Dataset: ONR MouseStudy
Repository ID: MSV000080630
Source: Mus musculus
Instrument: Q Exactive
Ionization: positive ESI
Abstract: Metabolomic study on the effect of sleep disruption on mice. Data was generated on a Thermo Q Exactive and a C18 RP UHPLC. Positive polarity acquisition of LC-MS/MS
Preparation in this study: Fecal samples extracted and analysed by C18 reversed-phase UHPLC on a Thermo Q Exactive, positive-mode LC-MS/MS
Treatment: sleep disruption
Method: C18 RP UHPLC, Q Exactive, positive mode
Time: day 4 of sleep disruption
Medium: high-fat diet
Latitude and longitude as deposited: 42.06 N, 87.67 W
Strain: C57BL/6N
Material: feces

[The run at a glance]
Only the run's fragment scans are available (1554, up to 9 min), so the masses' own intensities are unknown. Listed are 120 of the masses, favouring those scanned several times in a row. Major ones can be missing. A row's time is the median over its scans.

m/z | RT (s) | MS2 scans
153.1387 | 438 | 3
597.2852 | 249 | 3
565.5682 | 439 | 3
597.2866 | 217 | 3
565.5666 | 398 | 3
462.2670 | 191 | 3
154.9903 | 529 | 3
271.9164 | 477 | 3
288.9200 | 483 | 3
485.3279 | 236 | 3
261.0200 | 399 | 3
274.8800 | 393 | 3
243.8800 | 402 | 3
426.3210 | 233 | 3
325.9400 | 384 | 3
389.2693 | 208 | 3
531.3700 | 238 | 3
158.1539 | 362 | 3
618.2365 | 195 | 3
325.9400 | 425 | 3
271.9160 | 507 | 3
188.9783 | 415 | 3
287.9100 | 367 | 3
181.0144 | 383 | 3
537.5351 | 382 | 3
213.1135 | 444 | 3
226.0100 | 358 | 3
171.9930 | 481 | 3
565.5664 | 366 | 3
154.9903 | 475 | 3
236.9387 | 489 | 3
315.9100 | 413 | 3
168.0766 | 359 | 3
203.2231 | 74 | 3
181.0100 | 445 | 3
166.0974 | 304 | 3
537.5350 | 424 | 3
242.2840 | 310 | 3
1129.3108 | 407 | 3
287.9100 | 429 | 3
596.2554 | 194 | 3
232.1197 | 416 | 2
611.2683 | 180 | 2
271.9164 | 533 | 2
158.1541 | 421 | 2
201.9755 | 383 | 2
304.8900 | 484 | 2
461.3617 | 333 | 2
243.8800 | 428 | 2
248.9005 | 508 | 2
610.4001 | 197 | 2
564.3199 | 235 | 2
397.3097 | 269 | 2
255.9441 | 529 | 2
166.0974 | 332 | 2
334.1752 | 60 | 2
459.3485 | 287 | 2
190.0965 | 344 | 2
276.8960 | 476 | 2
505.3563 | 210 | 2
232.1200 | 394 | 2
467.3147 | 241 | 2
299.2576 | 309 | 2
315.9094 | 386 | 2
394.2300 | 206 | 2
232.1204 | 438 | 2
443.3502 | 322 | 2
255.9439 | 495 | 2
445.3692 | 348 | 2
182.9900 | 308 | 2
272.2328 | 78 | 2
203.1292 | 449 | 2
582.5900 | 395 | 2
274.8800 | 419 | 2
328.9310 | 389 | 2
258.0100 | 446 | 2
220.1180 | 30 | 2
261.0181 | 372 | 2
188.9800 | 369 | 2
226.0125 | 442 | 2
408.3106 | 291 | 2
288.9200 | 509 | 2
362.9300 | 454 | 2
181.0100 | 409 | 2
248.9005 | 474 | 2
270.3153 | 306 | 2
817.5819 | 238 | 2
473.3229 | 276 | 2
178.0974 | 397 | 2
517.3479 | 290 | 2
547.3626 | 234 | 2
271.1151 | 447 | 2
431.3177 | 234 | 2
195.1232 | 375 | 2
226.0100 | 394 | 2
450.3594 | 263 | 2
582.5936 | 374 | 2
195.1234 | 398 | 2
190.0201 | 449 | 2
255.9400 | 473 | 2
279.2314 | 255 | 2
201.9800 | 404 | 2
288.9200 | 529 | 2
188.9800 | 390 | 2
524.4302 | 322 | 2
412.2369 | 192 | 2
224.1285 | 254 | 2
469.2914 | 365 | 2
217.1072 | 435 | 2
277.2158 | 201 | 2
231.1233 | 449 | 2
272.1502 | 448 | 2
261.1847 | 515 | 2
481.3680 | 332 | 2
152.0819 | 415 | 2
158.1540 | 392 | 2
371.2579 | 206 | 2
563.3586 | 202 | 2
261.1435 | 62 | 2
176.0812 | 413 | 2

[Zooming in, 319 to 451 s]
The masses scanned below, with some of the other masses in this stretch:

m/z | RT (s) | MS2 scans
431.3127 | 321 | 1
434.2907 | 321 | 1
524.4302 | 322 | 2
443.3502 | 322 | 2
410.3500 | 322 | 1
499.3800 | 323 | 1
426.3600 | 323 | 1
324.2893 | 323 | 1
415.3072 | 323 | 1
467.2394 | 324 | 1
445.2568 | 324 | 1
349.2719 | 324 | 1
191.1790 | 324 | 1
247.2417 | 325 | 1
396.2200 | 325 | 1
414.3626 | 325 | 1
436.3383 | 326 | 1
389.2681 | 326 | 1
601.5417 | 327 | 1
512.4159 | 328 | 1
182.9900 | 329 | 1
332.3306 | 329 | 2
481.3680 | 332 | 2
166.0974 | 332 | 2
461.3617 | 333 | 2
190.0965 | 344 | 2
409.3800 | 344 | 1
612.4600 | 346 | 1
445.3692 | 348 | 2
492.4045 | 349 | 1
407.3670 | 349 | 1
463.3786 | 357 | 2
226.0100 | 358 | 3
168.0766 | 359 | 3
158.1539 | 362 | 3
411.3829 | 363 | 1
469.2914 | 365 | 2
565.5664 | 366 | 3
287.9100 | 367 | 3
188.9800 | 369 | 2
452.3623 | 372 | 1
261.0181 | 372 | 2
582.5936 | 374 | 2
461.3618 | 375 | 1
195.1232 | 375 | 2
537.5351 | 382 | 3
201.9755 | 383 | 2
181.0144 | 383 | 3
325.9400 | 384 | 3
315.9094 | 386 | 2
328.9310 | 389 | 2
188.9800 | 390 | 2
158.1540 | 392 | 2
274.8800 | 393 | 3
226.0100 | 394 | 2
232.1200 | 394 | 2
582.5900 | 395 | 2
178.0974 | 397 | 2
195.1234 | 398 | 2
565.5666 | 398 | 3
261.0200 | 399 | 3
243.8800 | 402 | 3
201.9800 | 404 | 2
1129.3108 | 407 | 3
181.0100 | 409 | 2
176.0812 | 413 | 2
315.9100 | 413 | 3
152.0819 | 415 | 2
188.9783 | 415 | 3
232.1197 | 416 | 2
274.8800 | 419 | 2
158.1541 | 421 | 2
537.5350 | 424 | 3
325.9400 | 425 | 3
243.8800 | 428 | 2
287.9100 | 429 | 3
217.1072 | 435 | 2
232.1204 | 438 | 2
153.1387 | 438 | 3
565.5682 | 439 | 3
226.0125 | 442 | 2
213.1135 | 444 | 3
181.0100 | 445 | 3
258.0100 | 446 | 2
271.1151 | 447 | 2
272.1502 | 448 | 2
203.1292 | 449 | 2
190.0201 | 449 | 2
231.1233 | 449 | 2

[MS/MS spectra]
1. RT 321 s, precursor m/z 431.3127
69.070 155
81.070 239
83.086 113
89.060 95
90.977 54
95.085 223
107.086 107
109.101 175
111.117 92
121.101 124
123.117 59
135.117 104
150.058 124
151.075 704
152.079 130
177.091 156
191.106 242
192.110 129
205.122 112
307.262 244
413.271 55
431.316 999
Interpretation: The ion is C25H44NaO4+. Another ion of the same compound would help confirm this. Confidence 0.93.
Peak assignments: 69.070 = C5H9+; 81.070 = C6H9+; 83.086 = C6H11+; 95.085 = C7H11+; 107.086 = C8H11+; 109.101 = C8H13+; 111.117 = C8H15+; 121.101 = C9H13+; 123.117 = C9H15+; 135.117 = C10H15+; 151.075 = C9H11O2+; 177.091 = C11H13O2+; 191.106 = C12H15O2+; 205.122 = C13H17O2+; 431.316 = C25H44NaO4+ (precursor)

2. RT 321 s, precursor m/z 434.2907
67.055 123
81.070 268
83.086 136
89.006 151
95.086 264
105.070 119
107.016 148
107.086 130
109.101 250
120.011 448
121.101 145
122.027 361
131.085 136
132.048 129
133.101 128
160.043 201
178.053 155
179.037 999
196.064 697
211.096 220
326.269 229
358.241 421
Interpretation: Ion C22H44NO5S+, likely [M+H]+ of C22H43NO5S; structure open. Confidence 0.95. Class: Carboxylic acids and derivatives.
Peak assignments: 67.055 = C5H7+; 81.070 = C6H9+; 83.086 = C6H11+; 89.006 = C3H5OS+; 95.086 = C7H11+; 105.070 = C8H9+; 107.016 = C3H7O2S+; 107.086 = C8H11+; 109.101 = C8H13+; 120.011 = C3H6NO2S+; 121.101 = C9H13+; 122.027 = C3H8NO2S+; 131.085 = C10H11+; 132.048 = C5H10NOS+; 133.101 = C10H13+; 160.043 = C6H10NO2S+; 178.053 = C6H12NO3S+; 179.037 = C6H11O4S+; 196.064 = C6H14NO4S+; 211.096 = C11H15O4+; 326.269 = C19H36NO3+; 358.241 = C19H36NO3S+ loss of C3H8O2
Possible structures for C22H43NO5S [M+H]+ (probability): CCCCCCCCCCCCCCCC(=O)NC(CSCC(O)CO)C(=O)O: 50%; CCCCCCCCCCCCCCCC(=O)NC(CSC(CO)CO)C(=O)O: 9%; not listed: 41%

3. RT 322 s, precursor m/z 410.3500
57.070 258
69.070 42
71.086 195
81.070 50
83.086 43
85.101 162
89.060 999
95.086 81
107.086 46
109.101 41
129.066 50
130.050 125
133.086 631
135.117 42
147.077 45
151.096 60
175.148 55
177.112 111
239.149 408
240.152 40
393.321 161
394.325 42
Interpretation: Tentatively 2-[2-[2-[2-(2-undecoxyethoxy)ethoxy]ethoxy]ethoxy]ethanol, CCCCCCCCCCCOCCOCCOCCOCCOCCO or a related isomer (C21H44O6, [M+NH4]+). Confidence 0.55. Class: Organooxygen compounds.
Peak assignments: 57.070 = C4H9+; 69.070 = C5H9+; 71.086 = C5H11+; 81.070 = C6H9+; 83.086 = C6H11+; 85.101 = C6H13+; 95.086 = C7H11+; 107.086 = C8H11+; 109.101 = C8H13+; 135.117 = C10H15+; 151.096 = C6H15O4+; 175.148 = C13H19+; 239.149 = C10H23O6+; 393.321 = C21H45O6+ loss of NH3

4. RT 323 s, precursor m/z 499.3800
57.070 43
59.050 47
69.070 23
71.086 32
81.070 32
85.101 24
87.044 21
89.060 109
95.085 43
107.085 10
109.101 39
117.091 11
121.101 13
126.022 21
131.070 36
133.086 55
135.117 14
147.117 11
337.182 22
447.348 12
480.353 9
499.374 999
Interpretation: Small ions: 147.117 C11H15+, 135.117 C10H15+, 121.101 C9H13+, 109.101 C8H13+, 107.085 C8H11+, 95.085 C7H11+, 89.060 C4H9O2+, 87.044 C4H7O2+, 85.101 C6H13+, 81.070 C6H9+, 71.086 C5H11+, 69.070 C5H9+, 59.050 C3H7O+, 57.070 C4H9+. Possible markers: 89.060 (polyethylene glycol unit).

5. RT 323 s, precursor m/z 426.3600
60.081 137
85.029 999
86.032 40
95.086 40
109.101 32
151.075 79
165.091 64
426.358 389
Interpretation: The ion is C25H48NO4+. Confidence 1.00. Class: Fatty Acyls.
Peak assignments: 60.081 = C3H10N+; 85.029 = C4H5O2+; 95.086 = C7H11+; 151.075 = C9H11O2+; 165.091 = C10H13O2+; 426.358 = C25H48NO4+ (precursor)

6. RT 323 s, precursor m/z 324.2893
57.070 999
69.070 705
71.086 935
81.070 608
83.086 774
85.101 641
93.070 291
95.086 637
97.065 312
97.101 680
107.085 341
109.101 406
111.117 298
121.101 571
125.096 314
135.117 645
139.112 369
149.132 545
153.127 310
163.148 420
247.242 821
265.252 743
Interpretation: Level 3: related to FA 18:1 amide, with +C2H2O (+42.0106 Da). Ion C20H38NO2+, neutral C20H37NO2. Probably an acetyl group added; the site is not known. The scaffold is a hypothesis.
Peak assignments: 57.070 = C4H9+; 69.070 = C5H9+; 71.086 = C5H11+; 81.070 = C6H9+; 83.086 = C6H11+; 85.101 = C6H13+; 93.070 = C7H9+; 95.086 = C7H11+; 97.065 = C6H9O+; 97.101 = C7H13+; 107.085 = C8H11+; 109.101 = C8H13+; 111.117 = C8H15+; 121.101 = C9H13+; 125.096 = C8H13O+; 135.117 = C10H15+; 139.112 = C9H15O+; 149.132 = C11H17+; 153.127 = C10H17O+; 163.148 = C12H19+; 247.242 = C18H31+ loss of C2H7NO2; 265.252 = C18H33O+ loss of C2H5NO

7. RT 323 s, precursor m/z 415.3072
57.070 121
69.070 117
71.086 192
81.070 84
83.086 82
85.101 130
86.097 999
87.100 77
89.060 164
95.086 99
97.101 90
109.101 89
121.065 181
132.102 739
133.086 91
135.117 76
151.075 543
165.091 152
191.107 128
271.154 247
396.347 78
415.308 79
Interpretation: Appears at about the same time as scan 3, and together they fit one molecule, C21H44O6, as [M+NH4]+ there and [M+Na]+ here. From this scan alone: Formula candidates: C24H39N4O2+, score 0.09. Small ions: 135.117 C10H15+, 109.101 C8H13+, 97.101 C7H13+, 95.086 C7H11+, 89.060 C4H9O2+, 86.097 C5H12N+, 85.101 C6H13+, 83.086 C6H11+, 81.070 C6H9+, 71.086 C5H11+, 69.070 C5H9+, 57.070 C4H9+. Possible markers: 89.060 (polyethylene glycol unit), 86.097 (leucine or isoleucine immonium).

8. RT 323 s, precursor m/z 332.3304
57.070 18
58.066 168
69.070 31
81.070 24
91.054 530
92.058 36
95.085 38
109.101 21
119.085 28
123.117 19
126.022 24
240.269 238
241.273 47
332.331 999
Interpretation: [M]+ of C23H42N; probably Benzyl-dimethyl-tetradecylammonium, CCCCCCCCCCCCCC[N+](C)(C)Cc1ccccc1 or a near isomer. Confidence 0.80. Class: Benzene and substituted derivatives.
Peak assignments: 58.066 = C3H8N+; 69.070 = C5H9+; 81.070 = C6H9+; 91.054 = C7H7+; 95.085 = C7H11+; 119.085 = C9H11+; 240.269 = C16H34N+ loss of C7H8; 332.331 = C23H42N+ (precursor)

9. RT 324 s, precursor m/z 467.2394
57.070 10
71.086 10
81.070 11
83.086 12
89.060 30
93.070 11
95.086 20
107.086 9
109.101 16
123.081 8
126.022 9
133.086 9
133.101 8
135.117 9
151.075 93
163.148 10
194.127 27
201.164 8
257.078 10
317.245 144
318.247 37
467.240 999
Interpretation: Formula candidates: C23H35N2O8+, score 0.12. Small ions: 163.148 C12H19+, 135.117 C10H15+, 133.101 C10H13+, 123.081 C8H11O+, 109.101 C8H13+, 107.086 C8H11+, 95.086 C7H11+, 93.070 C7H9+, 89.060 C4H9O2+, 83.086 C6H11+, 81.070 C6H9+, 71.086 C5H11+, 57.070 C4H9+. Possible markers: 89.060 (polyethylene glycol unit).

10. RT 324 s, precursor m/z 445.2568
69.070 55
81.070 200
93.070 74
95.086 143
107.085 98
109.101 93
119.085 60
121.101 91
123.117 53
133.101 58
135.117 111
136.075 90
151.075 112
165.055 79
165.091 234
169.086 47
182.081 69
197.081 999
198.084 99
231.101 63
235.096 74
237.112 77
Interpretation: Best ion formula, uncertain: C26H37O6+. Confidence 0.57.
Peak assignments: 69.070 = C5H9+; 81.070 = C6H9+; 93.070 = C7H9+; 95.086 = C7H11+; 107.085 = C8H11+; 109.101 = C8H13+; 119.085 = C9H11+; 121.101 = C9H13+; 123.117 = C9H15+; 133.101 = C10H13+; 135.117 = C10H15+; 151.075 = C9H11O2+; 165.055 = C9H9O3+; 165.091 = C10H13O2+; 169.086 = C9H13O3+; 197.081 = C10H13O4+; 231.101 = C14H15O3+; 235.096 = C13H15O4+; 237.112 = C13H17O4+

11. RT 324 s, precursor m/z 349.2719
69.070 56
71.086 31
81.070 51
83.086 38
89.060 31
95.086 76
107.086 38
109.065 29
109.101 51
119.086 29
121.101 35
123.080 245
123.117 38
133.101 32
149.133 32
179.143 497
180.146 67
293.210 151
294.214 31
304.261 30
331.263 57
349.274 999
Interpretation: Tentatively 12,15-Epoxy-13,14-dimethyleicosa-10,12,14-trienoic acid, CCCCCc1oc(C=CCCCCCCCCC(=O)O)c(C)c1C or a related isomer (C22H36O3, [M+H]+). Confidence 0.52.
Peak assignments: 69.070 = C5H9+; 71.086 = C5H11+; 81.070 = C6H9+; 83.086 = C6H11+; 95.086 = C7H11+; 107.086 = C8H11+; 109.065 = C7H9O+; 109.101 = C8H13+; 119.086 = C9H11+; 121.101 = C9H13+; 123.080 = C8H11O+; 123.117 = C9H15+; 133.101 = C10H13+; 149.133 = C11H17+; 179.143 = C12H19O+; 293.210 = C18H29O3+ loss of C4H8; 331.263 = C22H35O2+ loss of H2O; 349.274 = C22H37O3+ (precursor)

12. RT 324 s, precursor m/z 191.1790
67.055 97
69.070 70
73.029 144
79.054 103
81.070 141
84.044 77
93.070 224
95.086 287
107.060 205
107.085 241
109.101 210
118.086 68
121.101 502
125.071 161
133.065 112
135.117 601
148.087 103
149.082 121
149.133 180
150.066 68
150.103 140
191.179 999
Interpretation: The ion is C14H23+. Confidence 1.00.
Peak assignments: 67.055 = C5H7+; 69.070 = C5H9+; 79.054 = C6H7+; 81.070 = C6H9+; 93.070 = C7H9+ loss of C7H14; 95.086 = C7H11+ loss of C7H12; 107.085 = C8H11+ loss of C6H12; 109.101 = C8H13+ loss of C6H10; 121.101 = C9H13+ loss of C5H10; 135.117 = C10H15+ loss of C4H8; 149.133 = C11H17+ loss of C3H6; 191.179 = C14H23+ (precursor)

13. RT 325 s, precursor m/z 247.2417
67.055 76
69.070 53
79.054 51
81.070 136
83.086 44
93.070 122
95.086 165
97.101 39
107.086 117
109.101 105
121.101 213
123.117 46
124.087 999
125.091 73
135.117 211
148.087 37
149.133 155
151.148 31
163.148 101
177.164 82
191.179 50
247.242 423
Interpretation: The ion is C18H31+. Confidence 1.00.
Peak assignments: 67.055 = C5H7+; 69.070 = C5H9+; 79.054 = C6H7+; 81.070 = C6H9+; 83.086 = C6H11+; 93.070 = C7H9+; 95.086 = C7H11+; 107.086 = C8H11+; 109.101 = C8H13+; 121.101 = C9H13+; 123.117 = C9H15+; 135.117 = C10H15+; 149.133 = C11H17+ loss of C7H14; 163.148 = C12H19+ loss of C6H12; 177.164 = C13H21+ loss of C5H10; 191.179 = C14H23+ loss of C4H8; 247.242 = C18H31+ (precursor)
Possible structures (probability): octadeca-7,9,12-trien-6-ol, CCCCCC=CCC=CC=CC(O)CCCCC as [M+H-H2O]+: 16%; octadeca-9,12,15-trien-8-ol, CCC=CCC=CCC=CC(O)CCCCCCC as [M+H-H2O]+: 8%; octadeca-3,6,9,12-tetraene, CCC=CCC=CCC=CCC=CCCCCC as [M+H]+: 6%; not listed: 70%

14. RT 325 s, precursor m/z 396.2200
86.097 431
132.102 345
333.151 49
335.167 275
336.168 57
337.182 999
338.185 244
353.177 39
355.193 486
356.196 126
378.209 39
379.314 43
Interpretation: Formula candidates: C21H34NO4S+, score 0.76. If right, neutral C21H33NO4S, [M+H]+. If C21H34NO4S+: peaks explained: 355.193 C19H31O4S+, 337.182 C19H29O3S+, 335.167 C19H27O3S+, 333.151 C19H25O3S+, 132.102 C6H14NO2+, 86.097 C5H12N+.

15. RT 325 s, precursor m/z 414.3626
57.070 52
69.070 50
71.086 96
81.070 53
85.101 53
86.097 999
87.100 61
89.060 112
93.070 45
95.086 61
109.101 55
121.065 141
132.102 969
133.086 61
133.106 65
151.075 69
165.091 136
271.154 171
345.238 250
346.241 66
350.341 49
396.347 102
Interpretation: Small ions: 109.101 C8H13+, 95.086 C7H11+, 89.060 C4H9O2+, 86.097 C5H12N+, 85.101 C6H13+, 81.070 C6H9+, 71.086 C5H11+, 57.070 C4H9+. Possible markers: 86.097 (leucine or isoleucine immonium).

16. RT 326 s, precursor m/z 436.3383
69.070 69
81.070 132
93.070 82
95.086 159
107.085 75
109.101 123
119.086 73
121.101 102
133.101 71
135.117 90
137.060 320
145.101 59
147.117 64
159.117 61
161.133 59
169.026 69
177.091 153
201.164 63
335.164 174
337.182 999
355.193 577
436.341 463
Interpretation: Best ion formula, uncertain: C24H47NNaO4+. Much of the strong signal is not assigned to this ion.

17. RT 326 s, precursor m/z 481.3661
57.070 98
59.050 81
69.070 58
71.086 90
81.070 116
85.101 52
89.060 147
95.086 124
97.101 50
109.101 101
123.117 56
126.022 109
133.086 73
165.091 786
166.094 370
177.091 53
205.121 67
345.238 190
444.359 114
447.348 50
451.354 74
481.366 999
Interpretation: Best ion formula, uncertain: C30H50NaO3+. Confidence 0.54.
Peak assignments: 57.070 = C4H9+; 59.050 = C3H7O+; 69.070 = C5H9+; 71.086 = C5H11+; 81.070 = C6H9+; 85.101 = C6H13+; 95.086 = C7H11+; 97.101 = C7H13+; 109.101 = C8H13+; 123.117 = C9H15+; 165.091 = C10H13O2+; 177.091 = C11H13O2+; 345.238 = C20H34NaO3+; 451.354 = C29H48NaO2+ loss of CH2O; 481.366 = C30H50NaO3+ (precursor)

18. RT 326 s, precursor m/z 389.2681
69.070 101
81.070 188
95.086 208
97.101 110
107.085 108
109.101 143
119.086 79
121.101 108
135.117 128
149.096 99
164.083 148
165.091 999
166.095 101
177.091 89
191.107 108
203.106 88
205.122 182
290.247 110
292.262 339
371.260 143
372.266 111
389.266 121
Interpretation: Ion C24H37O4+, likely [M+H]+ of C24H36O4; structure open. This scan alone may not settle the call. Confidence 0.76.
Peak assignments: 69.070 = C5H9+; 81.070 = C6H9+; 95.086 = C7H11+; 97.101 = C7H13+; 107.085 = C8H11+; 109.101 = C8H13+; 119.086 = C9H11+; 121.101 = C9H13+; 135.117 = C10H15+; 149.096 = C10H13O+; 164.083 = C10H12O2+•; 165.091 = C10H13O2+; 177.091 = C11H13O2+; 191.107 = C12H15O2+; 203.106 = C13H15O2+; 205.122 = C13H17O2+; 371.260 = C24H35O3+ loss of H2O; 372.266 = C24H36O3+•; 389.266 = C24H37O4+ (precursor)

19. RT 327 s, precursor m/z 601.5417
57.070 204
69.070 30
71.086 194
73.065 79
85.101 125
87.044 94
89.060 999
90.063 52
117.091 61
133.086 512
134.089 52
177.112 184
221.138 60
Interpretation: Best ion formula, uncertain: C36H73O6+. Confidence 0.68.
Peak assignments: 57.070 = C4H9+; 71.086 = C5H11+; 73.065 = C4H9O+; 85.101 = C6H13+; 87.044 = C4H7O2+; 117.091 = C6H13O2+

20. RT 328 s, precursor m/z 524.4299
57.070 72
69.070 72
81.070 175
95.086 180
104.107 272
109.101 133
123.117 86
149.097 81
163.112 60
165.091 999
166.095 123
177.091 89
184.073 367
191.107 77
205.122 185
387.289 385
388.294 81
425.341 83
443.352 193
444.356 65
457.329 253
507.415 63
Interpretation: Small ions: 149.097 C10H13O+, 123.117 C9H15+, 109.101 C8H13+, 104.107 C5H14NO+, 95.086 C7H11+, 81.070 C6H9+, 69.070 C5H9+, 57.070 C4H9+. Possible markers: 104.107 (choline).

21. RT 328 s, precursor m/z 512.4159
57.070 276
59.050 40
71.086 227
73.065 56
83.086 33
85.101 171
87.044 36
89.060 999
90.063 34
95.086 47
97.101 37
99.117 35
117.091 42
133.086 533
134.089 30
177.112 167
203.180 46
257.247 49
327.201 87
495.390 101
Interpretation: Tentatively Dodecylheptaglycol, CCCCCCCCCCCCOCCOCCOCCOCCOCCOCCOCCO or a related isomer (C26H54O8, [M+NH4]+). Confidence 0.53. Class: Organooxygen compounds.
Peak assignments: 57.070 = C4H9+; 59.050 = C3H7O+; 71.086 = C5H11+; 73.065 = C4H9O+; 85.101 = C6H13+; 89.060 = C4H9O2+; 95.086 = C7H11+; 117.091 = C6H13O2+; 133.086 = C6H13O3+; 177.112 = C8H17O4+; 203.180 = C15H23+; 257.247 = C16H33O2+; 327.201 = C14H31O8+; 495.390 = C26H55O8+ loss of NH3

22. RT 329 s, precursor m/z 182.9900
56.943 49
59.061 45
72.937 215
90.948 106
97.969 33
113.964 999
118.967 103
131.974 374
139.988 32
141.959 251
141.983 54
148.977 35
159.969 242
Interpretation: Likely inorganic or metal-containing ion. Confidence 0.80.

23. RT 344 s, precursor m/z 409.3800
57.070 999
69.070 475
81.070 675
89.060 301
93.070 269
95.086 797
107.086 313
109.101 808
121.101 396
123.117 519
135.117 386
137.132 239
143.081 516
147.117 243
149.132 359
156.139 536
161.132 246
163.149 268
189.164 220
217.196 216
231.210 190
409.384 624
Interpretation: The ion is C30H49+. Confidence 1.00.
Peak assignments: 57.070 = C4H9+; 69.070 = C5H9+; 81.070 = C6H9+; 93.070 = C7H9+; 95.086 = C7H11+; 107.086 = C8H11+; 109.101 = C8H13+; 121.101 = C9H13+; 123.117 = C9H15+; 135.117 = C10H15+; 137.132 = C10H17+; 147.117 = C11H15+; 149.132 = C11H17+; 161.132 = C12H17+; 163.149 = C12H19+; 189.164 = C14H21+; 217.196 = C16H25+; 231.210 = C17H27+; 409.384 = C30H49+ (precursor)

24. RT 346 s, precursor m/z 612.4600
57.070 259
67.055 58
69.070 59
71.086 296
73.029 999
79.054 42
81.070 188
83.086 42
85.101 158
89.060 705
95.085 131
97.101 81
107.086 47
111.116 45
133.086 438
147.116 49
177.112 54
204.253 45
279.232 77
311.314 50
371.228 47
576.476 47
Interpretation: Formula candidates: C31H67NO8P+, score 0.20. Small ions: 97.101 C7H13+, 95.085 C7H11+, 89.060 C4H9O2+, 85.101 C6H13+, 81.070 C6H9+, 73.029 C3H5O2+, 71.086 C5H11+, 69.070 C5H9+, 67.055 C5H7+, 57.070 C4H9+. Possible markers: 89.060 (polyethylene glycol unit).

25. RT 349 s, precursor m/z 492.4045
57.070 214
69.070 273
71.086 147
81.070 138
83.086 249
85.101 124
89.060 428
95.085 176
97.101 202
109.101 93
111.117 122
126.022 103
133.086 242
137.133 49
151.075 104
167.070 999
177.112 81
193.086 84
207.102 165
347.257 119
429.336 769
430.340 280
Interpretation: The ion is C30H54NO4+. Confidence 0.93.
Peak assignments: 57.070 = C4H9+; 69.070 = C5H9+; 71.086 = C5H11+; 81.070 = C6H9+; 83.086 = C6H11+; 85.101 = C6H13+; 95.085 = C7H11+; 97.101 = C7H13+; 109.101 = C8H13+; 111.117 = C8H15+; 137.133 = C10H17+; 151.075 = C9H11O2+; 167.070 = C9H11O3+; 193.086 = C11H13O3+; 207.102 = C12H15O3+; 347.257 = C22H35O3+; 429.336 = C28H45O3+

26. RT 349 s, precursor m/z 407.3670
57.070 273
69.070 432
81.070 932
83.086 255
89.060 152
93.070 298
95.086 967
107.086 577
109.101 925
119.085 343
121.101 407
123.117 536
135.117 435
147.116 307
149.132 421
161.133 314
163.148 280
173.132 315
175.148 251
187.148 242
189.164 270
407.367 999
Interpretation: The ion is C30H47+. Confidence 0.97.
Peak assignments: 57.070 = C4H9+; 69.070 = C5H9+; 81.070 = C6H9+; 83.086 = C6H11+; 93.070 = C7H9+; 95.086 = C7H11+; 107.086 = C8H11+; 109.101 = C8H13+; 119.085 = C9H11+; 121.101 = C9H13+; 123.117 = C9H15+; 135.117 = C10H15+; 147.116 = C11H15+; 149.132 = C11H17+; 161.133 = C12H17+; 163.148 = C12H19+; 173.132 = C13H17+; 175.148 = C13H19+; 187.148 = C14H19+; 189.164 = C14H21+; 407.367 = C30H47+ (precursor)

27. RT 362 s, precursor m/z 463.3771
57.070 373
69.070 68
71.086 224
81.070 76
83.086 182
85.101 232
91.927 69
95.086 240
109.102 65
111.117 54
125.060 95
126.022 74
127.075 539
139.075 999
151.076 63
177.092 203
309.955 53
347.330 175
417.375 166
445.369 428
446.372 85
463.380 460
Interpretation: The ion is C29H51O4+. Confidence 0.98.
Peak assignments: 57.070 = C4H9+; 69.070 = C5H9+; 71.086 = C5H11+; 81.070 = C6H9+; 83.086 = C6H11+; 85.101 = C6H13+; 95.086 = C7H11+; 109.102 = C8H13+; 111.117 = C8H15+; 125.060 = C7H9O2+; 127.075 = C7H11O2+; 139.075 = C8H11O2+; 151.076 = C9H11O2+; 177.092 = C11H13O2+; 347.330 = C24H43O+; 417.375 = C28H49O2+ loss of CH2O2; 445.369 = C29H49O3+ loss of H2O; 463.380 = C29H51O4+ (precursor)

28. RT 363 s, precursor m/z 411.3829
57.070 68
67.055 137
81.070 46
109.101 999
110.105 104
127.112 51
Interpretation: The ion is C26H51O3+. Confidence 1.00. Class: Fatty Acyls.
Peak assignments: 57.070 = C4H9+; 67.055 = C5H7+; 81.070 = C6H9+; 109.101 = C8H13+; 127.112 = C8H15O+

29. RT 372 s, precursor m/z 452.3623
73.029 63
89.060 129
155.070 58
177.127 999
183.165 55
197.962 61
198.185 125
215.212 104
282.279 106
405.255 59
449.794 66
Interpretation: Small ions: 89.060 C4H9O2+, 73.029 C3H5O2+.

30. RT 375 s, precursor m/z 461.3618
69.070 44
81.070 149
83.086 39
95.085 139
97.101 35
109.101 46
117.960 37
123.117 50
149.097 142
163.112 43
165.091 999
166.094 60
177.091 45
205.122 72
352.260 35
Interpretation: Tentatively 13'-carboxy-alpha-tocopherol, Cc1c(C)c2c(c(C)c1O)CCC(C)(CCCC(C)CCCC(C)CCCC(C)C(=O)O)O2 or a related isomer (C29H48O4, [M+H]+). Confidence 0.54. Class: Prenol lipids.
Peak assignments: 69.070 = C5H9+; 81.070 = C6H9+; 95.085 = C7H11+; 109.101 = C8H13+; 123.117 = C9H15+; 149.097 = C10H13O+; 163.112 = C11H15O+; 165.091 = C10H13O2+; 177.091 = C11H13O2+; 205.122 = C13H17O2+

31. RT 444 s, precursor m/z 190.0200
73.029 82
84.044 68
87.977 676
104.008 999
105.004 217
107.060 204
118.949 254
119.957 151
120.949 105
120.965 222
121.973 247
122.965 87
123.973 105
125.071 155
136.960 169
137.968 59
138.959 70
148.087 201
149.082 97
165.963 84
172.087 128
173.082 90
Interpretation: Unknown.

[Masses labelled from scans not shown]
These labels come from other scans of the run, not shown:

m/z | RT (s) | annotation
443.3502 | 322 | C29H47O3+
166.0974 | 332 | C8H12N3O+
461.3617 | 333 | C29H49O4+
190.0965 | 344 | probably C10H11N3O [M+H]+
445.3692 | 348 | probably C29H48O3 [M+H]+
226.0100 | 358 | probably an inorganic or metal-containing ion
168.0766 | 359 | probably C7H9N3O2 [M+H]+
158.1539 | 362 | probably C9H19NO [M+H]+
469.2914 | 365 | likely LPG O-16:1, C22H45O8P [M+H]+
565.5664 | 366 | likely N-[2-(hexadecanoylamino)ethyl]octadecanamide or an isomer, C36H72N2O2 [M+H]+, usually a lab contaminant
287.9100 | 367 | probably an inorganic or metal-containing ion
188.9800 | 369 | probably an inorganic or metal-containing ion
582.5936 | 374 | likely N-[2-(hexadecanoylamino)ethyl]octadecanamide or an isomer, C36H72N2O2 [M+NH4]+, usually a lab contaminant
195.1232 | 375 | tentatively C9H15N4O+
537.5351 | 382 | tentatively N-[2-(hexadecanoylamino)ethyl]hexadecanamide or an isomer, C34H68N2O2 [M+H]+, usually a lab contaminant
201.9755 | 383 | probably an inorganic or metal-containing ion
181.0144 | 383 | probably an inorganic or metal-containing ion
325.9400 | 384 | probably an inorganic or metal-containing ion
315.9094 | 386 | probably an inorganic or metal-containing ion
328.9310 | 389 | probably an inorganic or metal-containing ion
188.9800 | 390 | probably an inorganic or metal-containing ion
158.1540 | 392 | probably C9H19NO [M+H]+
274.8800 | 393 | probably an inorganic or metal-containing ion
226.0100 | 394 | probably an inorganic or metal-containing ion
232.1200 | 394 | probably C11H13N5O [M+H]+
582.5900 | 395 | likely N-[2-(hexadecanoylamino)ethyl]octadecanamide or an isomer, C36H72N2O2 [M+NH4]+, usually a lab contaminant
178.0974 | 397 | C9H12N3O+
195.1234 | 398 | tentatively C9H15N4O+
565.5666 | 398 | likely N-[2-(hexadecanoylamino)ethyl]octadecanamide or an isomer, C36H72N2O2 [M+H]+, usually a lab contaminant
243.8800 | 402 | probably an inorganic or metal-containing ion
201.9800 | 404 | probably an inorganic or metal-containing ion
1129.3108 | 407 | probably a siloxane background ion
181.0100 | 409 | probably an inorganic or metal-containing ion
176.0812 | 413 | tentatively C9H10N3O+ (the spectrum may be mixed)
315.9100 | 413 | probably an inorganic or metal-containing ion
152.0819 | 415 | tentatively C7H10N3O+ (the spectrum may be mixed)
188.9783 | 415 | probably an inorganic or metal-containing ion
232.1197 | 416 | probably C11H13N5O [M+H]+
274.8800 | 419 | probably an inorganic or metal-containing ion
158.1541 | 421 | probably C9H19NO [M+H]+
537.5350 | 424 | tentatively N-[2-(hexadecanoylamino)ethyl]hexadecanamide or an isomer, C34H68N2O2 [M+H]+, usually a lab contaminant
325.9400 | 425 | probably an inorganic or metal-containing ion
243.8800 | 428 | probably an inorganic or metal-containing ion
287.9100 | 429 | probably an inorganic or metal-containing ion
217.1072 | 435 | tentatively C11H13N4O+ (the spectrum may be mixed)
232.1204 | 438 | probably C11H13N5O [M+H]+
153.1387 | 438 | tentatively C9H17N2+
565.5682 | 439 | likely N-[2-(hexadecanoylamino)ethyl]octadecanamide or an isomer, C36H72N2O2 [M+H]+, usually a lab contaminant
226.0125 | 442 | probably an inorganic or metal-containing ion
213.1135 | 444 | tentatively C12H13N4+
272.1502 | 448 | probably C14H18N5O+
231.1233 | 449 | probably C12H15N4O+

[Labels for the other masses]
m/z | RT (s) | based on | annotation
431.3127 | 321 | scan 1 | probably C25H44NaO4+
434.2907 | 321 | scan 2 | probably C22H43NO5S [M+H]+
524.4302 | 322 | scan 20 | no label
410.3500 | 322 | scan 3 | tentatively 2-[2-[2-[2-(2-undecoxyethoxy)ethoxy]ethoxy]ethoxy]ethanol or an isomer, C21H44O6 [M+NH4]+, usually a lab contaminant
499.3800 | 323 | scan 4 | no label
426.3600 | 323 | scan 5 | C25H48NO4+
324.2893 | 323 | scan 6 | C20H38NO2+
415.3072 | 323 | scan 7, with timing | probably [M+Na]+ of the molecule that gives 410.3500 (C21H44O6), usually a lab contaminant
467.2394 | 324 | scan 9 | no label
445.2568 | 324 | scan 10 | tentatively C26H37O6+
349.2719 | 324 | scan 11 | tentatively 12,15-Epoxy-13,14-dimethyleicosa-10,12,14-trienoic acid or an isomer, C22H36O3 [M+H]+
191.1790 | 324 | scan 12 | C14H23+
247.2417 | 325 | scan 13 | C18H31+
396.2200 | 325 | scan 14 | no label
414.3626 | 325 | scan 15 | no label
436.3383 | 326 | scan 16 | tentatively C24H47NNaO4+ (the spectrum may be mixed)
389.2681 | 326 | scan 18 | probably C24H36O4 [M+H]+
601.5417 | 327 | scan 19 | tentatively C36H73O6+
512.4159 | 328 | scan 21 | tentatively Dodecylheptaglycol or an isomer, C26H54O8 [M+NH4]+, usually a lab contaminant
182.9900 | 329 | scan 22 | probably an inorganic or metal-containing ion
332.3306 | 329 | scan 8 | likely Benzyl-dimethyl-tetradecylammonium or an isomer, C23H42N [M]+, usually a lab contaminant
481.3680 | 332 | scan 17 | tentatively C30H50NaO3+
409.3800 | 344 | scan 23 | C30H49+
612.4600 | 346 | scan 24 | no label
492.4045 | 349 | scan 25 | C30H54NO4+
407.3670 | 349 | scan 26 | C30H47+
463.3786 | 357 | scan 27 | C29H51O4+
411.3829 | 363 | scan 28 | C26H51O3+
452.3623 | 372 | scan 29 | no label
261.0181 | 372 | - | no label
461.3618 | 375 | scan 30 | tentatively 13'-carboxy-alpha-tocopherol or an isomer, C29H48O4 [M+H]+
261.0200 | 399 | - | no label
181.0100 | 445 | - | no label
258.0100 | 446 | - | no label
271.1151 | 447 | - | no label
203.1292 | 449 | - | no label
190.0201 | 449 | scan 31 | no label

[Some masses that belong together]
- At 322 s, 2 masses probably come from one molecule, tentatively 2-[2-[2-[2-(2-undecoxyethoxy)ethoxy]ethoxy]ethoxy]ethanol or an isomer (C21H44O6), usually a lab contaminant: 410.3500 [M+NH4]+ and 415.3072 [M+Na]+.